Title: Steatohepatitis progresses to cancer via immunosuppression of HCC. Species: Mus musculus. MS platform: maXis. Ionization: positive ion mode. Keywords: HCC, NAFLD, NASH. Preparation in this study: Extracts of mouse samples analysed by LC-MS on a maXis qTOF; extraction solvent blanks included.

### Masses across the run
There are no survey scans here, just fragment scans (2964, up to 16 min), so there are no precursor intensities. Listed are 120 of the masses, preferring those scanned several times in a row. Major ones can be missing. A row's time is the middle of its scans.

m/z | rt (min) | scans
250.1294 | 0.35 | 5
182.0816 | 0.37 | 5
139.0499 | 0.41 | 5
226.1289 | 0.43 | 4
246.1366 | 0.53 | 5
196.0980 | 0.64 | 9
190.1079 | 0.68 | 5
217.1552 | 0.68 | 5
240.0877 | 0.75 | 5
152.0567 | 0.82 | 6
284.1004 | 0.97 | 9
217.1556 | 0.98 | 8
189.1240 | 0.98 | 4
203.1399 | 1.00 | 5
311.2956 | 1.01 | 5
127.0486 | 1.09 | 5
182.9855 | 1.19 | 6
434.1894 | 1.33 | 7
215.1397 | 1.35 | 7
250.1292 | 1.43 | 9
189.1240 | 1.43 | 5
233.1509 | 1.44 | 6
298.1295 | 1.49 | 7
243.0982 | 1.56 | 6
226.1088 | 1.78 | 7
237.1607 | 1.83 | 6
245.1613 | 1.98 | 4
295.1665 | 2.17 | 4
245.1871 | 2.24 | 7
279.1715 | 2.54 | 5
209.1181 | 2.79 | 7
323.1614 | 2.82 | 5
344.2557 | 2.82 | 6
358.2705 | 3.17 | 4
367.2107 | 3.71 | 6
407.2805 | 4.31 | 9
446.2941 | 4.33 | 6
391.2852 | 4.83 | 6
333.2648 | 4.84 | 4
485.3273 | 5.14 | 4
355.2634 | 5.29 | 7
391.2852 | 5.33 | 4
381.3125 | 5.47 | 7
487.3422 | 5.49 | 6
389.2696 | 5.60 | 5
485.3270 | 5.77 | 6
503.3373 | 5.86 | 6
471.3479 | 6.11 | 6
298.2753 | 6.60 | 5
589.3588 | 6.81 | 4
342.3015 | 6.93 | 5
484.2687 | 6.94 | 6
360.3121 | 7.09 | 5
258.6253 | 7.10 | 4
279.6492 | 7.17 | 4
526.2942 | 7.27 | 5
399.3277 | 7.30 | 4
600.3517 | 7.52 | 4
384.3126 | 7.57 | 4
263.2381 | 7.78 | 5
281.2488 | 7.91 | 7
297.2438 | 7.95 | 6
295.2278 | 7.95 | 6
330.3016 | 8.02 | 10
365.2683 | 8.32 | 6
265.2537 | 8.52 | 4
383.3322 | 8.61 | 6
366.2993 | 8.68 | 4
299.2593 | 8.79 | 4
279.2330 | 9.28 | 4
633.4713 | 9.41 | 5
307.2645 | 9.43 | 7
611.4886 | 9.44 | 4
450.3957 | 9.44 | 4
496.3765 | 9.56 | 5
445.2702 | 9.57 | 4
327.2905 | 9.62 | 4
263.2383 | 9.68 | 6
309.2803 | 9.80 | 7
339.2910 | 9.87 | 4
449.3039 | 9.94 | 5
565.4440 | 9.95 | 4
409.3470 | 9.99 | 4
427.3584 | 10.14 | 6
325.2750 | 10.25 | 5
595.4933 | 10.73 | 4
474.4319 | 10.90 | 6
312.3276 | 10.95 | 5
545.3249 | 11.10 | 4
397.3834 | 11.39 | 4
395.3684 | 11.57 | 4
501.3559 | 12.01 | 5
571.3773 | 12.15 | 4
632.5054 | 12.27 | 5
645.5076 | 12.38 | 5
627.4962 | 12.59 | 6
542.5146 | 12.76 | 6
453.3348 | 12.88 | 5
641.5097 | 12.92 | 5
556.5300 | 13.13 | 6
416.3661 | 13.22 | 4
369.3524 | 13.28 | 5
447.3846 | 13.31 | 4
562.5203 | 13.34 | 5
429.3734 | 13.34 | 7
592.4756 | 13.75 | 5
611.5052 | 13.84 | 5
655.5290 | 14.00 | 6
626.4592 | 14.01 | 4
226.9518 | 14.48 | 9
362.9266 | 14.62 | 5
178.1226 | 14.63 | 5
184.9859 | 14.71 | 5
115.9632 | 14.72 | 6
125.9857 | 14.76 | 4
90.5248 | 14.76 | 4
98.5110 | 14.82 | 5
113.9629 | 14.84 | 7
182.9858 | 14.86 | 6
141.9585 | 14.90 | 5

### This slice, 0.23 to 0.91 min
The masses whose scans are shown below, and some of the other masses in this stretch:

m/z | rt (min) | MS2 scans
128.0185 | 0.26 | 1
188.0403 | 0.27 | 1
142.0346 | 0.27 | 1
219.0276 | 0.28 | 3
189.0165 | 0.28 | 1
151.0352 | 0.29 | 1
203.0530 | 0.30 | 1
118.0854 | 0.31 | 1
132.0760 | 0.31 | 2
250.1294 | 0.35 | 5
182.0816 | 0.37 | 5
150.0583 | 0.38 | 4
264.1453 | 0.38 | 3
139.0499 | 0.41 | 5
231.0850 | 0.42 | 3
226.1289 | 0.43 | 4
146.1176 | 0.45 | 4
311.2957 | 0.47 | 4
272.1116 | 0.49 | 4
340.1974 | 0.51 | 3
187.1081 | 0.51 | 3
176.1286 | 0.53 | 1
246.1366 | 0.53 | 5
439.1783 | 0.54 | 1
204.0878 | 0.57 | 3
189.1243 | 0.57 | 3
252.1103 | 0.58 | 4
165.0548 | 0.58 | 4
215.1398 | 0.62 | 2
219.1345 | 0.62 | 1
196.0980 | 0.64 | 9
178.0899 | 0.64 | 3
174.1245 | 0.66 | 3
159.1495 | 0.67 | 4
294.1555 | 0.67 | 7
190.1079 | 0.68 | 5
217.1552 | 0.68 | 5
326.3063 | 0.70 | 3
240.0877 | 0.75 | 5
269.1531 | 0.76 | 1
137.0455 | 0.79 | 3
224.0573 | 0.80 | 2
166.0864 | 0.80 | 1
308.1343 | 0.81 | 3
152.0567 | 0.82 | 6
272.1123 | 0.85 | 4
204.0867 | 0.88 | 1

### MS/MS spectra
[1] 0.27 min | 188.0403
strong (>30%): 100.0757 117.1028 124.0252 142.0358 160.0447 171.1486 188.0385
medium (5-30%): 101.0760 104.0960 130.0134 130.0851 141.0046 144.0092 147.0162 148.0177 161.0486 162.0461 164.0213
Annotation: Losses from the precursor: CO to 160.0447.

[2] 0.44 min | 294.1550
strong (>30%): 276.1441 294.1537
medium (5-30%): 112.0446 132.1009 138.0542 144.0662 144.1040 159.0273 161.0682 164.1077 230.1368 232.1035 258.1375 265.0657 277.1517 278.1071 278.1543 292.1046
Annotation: Composition C12H24NO7+; not identified further.
Assigned peaks:
- 294.1537: C12H24NO7+ precursor
- 276.1441: C12H22NO6+ (H2O lost)
- 164.1077: C10H14NO+
- 144.0662: C6H10NO3+
- 138.0542: C7H8NO2+
- 132.1009: C6H14NO2+

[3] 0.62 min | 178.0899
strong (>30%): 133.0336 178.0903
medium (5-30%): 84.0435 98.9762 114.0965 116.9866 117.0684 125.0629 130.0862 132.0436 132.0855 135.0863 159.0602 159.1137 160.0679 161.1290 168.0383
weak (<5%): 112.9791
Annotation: Ion C7H16NO2S+, likely [M+H]+ of C7H15NO2S; structure open.

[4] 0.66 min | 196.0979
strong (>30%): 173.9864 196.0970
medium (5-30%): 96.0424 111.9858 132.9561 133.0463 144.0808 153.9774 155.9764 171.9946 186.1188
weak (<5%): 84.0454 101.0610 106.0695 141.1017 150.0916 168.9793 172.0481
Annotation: Best ion formula, uncertain: C10H14NO3+. This scan alone may not settle the call.

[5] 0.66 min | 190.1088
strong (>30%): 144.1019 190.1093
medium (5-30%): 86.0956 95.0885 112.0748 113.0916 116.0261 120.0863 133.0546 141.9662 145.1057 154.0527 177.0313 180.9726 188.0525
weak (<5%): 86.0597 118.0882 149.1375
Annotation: Best ion formula, uncertain: C8H16NO4+. Likely class: Carboxylic acids and derivatives.
Assigned peaks:
- 190.1093: C8H16NO4+ precursor
- 144.1019: C7H14NO2+ (CH2O2 lost)
- 112.0748: C6H10NO+ (C2H6O3 lost)
- 86.0956: C5H12N+
- 86.0597: C4H8NO+

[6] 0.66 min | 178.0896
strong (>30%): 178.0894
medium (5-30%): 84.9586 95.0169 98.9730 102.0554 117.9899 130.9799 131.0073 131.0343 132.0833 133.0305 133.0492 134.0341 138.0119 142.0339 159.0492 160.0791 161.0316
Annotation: Composition C7H16NO2S+; not identified further. This scan alone may not settle the call.

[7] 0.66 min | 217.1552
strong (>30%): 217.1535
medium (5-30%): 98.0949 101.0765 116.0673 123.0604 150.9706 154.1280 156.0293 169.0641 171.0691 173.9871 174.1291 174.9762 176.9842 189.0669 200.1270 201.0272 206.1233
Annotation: Best ion formula, uncertain: C10H21N2O3+. This scan alone may not settle the call.

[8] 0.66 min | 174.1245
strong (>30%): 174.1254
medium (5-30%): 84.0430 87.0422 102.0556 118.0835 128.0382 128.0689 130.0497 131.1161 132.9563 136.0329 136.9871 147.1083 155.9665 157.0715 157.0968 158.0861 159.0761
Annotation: Losses from the precursor: NH3 to 157.0968. Small ions: 102.0556 C4H8NO2+.

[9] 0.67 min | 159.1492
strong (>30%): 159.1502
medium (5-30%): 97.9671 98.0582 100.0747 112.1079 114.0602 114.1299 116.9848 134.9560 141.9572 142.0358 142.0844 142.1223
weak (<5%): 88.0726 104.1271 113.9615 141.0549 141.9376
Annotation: Ion C8H19N2O+, likely [M+H]+ of C8H18N2O; structure open.

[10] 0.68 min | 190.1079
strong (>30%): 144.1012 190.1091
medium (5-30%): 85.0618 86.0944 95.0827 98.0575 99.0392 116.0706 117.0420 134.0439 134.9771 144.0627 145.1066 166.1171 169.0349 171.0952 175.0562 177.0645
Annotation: Losses from the precursor: CH2O2 to 144.1012. Small ions: 116.0706 C5H10NO2+. Ranked ion formulas (unconfirmed): C8H16NO4+, score 0.12.

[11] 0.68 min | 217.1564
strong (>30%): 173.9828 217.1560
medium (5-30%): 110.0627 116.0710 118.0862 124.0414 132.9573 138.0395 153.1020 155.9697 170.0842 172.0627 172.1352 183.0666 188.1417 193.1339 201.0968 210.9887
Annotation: Best ion formula, uncertain: C10H21N2O3+. This scan alone may not settle the call.

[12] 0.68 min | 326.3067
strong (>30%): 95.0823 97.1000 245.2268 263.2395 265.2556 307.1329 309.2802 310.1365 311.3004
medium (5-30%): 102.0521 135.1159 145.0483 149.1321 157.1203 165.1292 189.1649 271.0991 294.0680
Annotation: Composition C20H40NO2+; not identified further. Much of the strong signal is not assigned to this ion.

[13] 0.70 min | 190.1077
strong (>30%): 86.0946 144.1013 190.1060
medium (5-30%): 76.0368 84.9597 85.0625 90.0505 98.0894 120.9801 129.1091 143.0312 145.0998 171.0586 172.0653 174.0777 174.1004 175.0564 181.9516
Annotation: Composition C8H16NO4+; not identified further.

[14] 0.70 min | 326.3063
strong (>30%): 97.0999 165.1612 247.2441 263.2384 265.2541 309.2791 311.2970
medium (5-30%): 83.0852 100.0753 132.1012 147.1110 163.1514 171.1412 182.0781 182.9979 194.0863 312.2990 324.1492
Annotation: Composition C20H40NO2+; not identified further. Much of the strong signal is not assigned to this ion.

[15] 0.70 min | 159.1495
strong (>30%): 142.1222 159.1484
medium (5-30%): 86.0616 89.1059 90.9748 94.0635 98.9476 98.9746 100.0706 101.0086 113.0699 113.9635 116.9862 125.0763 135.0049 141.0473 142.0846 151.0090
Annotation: Ion C8H19N2O+, likely [M+H]+ of C8H18N2O; structure open.

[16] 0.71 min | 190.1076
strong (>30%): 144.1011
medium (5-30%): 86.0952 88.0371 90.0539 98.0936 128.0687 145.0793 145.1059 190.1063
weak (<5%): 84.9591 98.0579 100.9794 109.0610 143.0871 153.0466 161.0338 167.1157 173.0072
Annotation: Composition C8H16NO4+; not identified further. Likely class: Carboxylic acids and derivatives.
Assigned peaks:
- 190.1063: C8H16NO4+ precursor
- 144.1011: C7H14NO2+ (CH2O2 lost)

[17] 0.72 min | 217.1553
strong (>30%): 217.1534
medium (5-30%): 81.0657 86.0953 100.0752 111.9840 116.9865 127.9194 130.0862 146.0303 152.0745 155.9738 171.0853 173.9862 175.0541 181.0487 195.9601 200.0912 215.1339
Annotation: Composition C10H21N2O3+; not identified further. This scan alone may not settle the call.

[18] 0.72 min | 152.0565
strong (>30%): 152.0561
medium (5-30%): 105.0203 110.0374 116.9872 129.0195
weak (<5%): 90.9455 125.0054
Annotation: Best ion formula, uncertain: C5H6N5O+. This scan alone may not settle the call.

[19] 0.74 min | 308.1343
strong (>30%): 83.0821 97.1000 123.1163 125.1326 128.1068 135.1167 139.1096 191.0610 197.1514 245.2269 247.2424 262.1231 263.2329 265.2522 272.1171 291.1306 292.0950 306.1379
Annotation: No confident match or formula.

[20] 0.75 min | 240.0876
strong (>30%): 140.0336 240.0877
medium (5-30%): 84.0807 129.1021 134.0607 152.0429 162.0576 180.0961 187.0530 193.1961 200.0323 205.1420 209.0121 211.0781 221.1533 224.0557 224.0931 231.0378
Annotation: Ion C11H14NO5+, likely [M+H]+ of C11H13NO5; structure open.

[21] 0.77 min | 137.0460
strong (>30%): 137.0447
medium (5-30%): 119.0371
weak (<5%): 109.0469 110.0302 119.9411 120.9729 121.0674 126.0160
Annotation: Ion C5H5N4O+, likely [M+H]+ of C5H4N4O; structure open.

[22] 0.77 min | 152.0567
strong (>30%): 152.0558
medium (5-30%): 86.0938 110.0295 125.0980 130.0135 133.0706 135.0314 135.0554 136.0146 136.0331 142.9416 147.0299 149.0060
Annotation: Best ion formula, uncertain: C5H6N5O+. This scan alone may not settle the call.

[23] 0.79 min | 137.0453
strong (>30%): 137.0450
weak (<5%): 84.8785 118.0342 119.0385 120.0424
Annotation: Best ion formula, uncertain: C4H9O5+.

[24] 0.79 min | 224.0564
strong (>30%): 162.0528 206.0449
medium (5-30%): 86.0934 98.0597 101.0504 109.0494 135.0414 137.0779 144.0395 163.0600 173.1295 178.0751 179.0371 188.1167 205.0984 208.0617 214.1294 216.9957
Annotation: Best ion formula, uncertain: C10H10NO5+.

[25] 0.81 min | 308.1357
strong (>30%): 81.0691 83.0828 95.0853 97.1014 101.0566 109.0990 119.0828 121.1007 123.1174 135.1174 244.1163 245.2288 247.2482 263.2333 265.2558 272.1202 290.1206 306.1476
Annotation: Best ion formula, uncertain: C12H22NO8+. This scan alone may not settle the call. Much of the strong signal is not assigned to this ion.

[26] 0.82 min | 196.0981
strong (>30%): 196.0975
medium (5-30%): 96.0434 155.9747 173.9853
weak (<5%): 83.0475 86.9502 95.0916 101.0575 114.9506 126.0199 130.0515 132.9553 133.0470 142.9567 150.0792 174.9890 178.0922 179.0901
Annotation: Composition C10H14NO3+; not identified further. This scan alone may not settle the call.

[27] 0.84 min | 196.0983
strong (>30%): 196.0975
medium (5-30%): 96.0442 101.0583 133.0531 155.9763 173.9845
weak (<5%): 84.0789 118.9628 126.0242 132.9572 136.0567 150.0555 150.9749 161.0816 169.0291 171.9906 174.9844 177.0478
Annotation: Composition C10H14NO3+; not identified further. This scan alone may not settle the call.

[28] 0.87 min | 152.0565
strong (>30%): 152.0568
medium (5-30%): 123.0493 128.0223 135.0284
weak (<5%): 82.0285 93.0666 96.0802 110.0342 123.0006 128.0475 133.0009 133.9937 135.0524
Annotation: Composition C5H6N5O+; not identified further. This scan alone may not settle the call.

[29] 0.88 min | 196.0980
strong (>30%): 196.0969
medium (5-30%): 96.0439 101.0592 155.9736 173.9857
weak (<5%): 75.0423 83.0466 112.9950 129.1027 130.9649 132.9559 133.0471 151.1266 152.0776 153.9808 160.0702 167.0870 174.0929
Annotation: Composition C10H14NO3+; not identified further. This scan alone may not settle the call.

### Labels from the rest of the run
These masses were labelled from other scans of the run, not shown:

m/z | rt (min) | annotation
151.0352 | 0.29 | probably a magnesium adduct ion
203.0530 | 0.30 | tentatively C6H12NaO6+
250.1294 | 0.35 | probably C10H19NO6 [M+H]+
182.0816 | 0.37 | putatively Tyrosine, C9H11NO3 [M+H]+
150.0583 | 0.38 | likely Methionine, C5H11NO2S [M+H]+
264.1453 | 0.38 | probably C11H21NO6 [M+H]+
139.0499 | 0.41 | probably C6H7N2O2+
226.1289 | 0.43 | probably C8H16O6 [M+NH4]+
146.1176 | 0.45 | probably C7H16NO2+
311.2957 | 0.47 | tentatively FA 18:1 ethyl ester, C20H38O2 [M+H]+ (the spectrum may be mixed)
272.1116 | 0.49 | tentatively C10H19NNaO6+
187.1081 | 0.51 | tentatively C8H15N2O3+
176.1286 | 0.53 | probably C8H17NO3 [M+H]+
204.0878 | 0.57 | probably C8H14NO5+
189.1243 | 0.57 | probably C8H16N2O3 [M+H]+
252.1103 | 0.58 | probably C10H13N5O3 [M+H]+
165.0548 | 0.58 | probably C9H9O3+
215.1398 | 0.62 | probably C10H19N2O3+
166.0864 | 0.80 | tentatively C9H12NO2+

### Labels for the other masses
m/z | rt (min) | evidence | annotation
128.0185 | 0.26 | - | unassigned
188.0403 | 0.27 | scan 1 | unassigned
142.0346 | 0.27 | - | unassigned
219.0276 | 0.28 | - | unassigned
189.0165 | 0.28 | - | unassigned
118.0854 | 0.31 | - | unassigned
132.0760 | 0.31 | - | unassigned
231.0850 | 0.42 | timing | probably [M+Na]+ of the molecule that gives 226.1289 (C8H16O6)
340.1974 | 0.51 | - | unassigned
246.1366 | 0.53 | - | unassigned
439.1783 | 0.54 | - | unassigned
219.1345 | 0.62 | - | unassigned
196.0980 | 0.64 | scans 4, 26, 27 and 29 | tentatively C10H14NO3+
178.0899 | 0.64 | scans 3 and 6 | probably C7H15NO2S [M+H]+
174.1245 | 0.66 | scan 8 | unassigned
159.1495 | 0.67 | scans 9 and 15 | probably C8H18N2O [M+H]+
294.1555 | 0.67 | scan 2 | C12H24NO7+
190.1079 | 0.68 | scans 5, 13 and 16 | tentatively C8H16NO4+
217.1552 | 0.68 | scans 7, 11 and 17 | tentatively C10H21N2O3+
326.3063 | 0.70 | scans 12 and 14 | probably C20H40NO2+ (the spectrum may be mixed)
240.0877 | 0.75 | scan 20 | probably C11H13NO5 [M+H]+
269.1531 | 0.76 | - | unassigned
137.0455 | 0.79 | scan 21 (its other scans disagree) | probably C5H4N4O [M+H]+
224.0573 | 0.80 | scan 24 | tentatively C10H10NO5+
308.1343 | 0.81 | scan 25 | tentatively C12H22NO8+ (the spectrum may be mixed)
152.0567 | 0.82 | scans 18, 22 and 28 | tentatively C5H6N5O+
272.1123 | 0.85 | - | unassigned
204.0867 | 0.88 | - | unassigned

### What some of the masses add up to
- At 0.43 min, 2 masses probably come from one molecule, C8H16O6: 226.1289 [M+NH4]+ and 231.0850 [M+Na]+.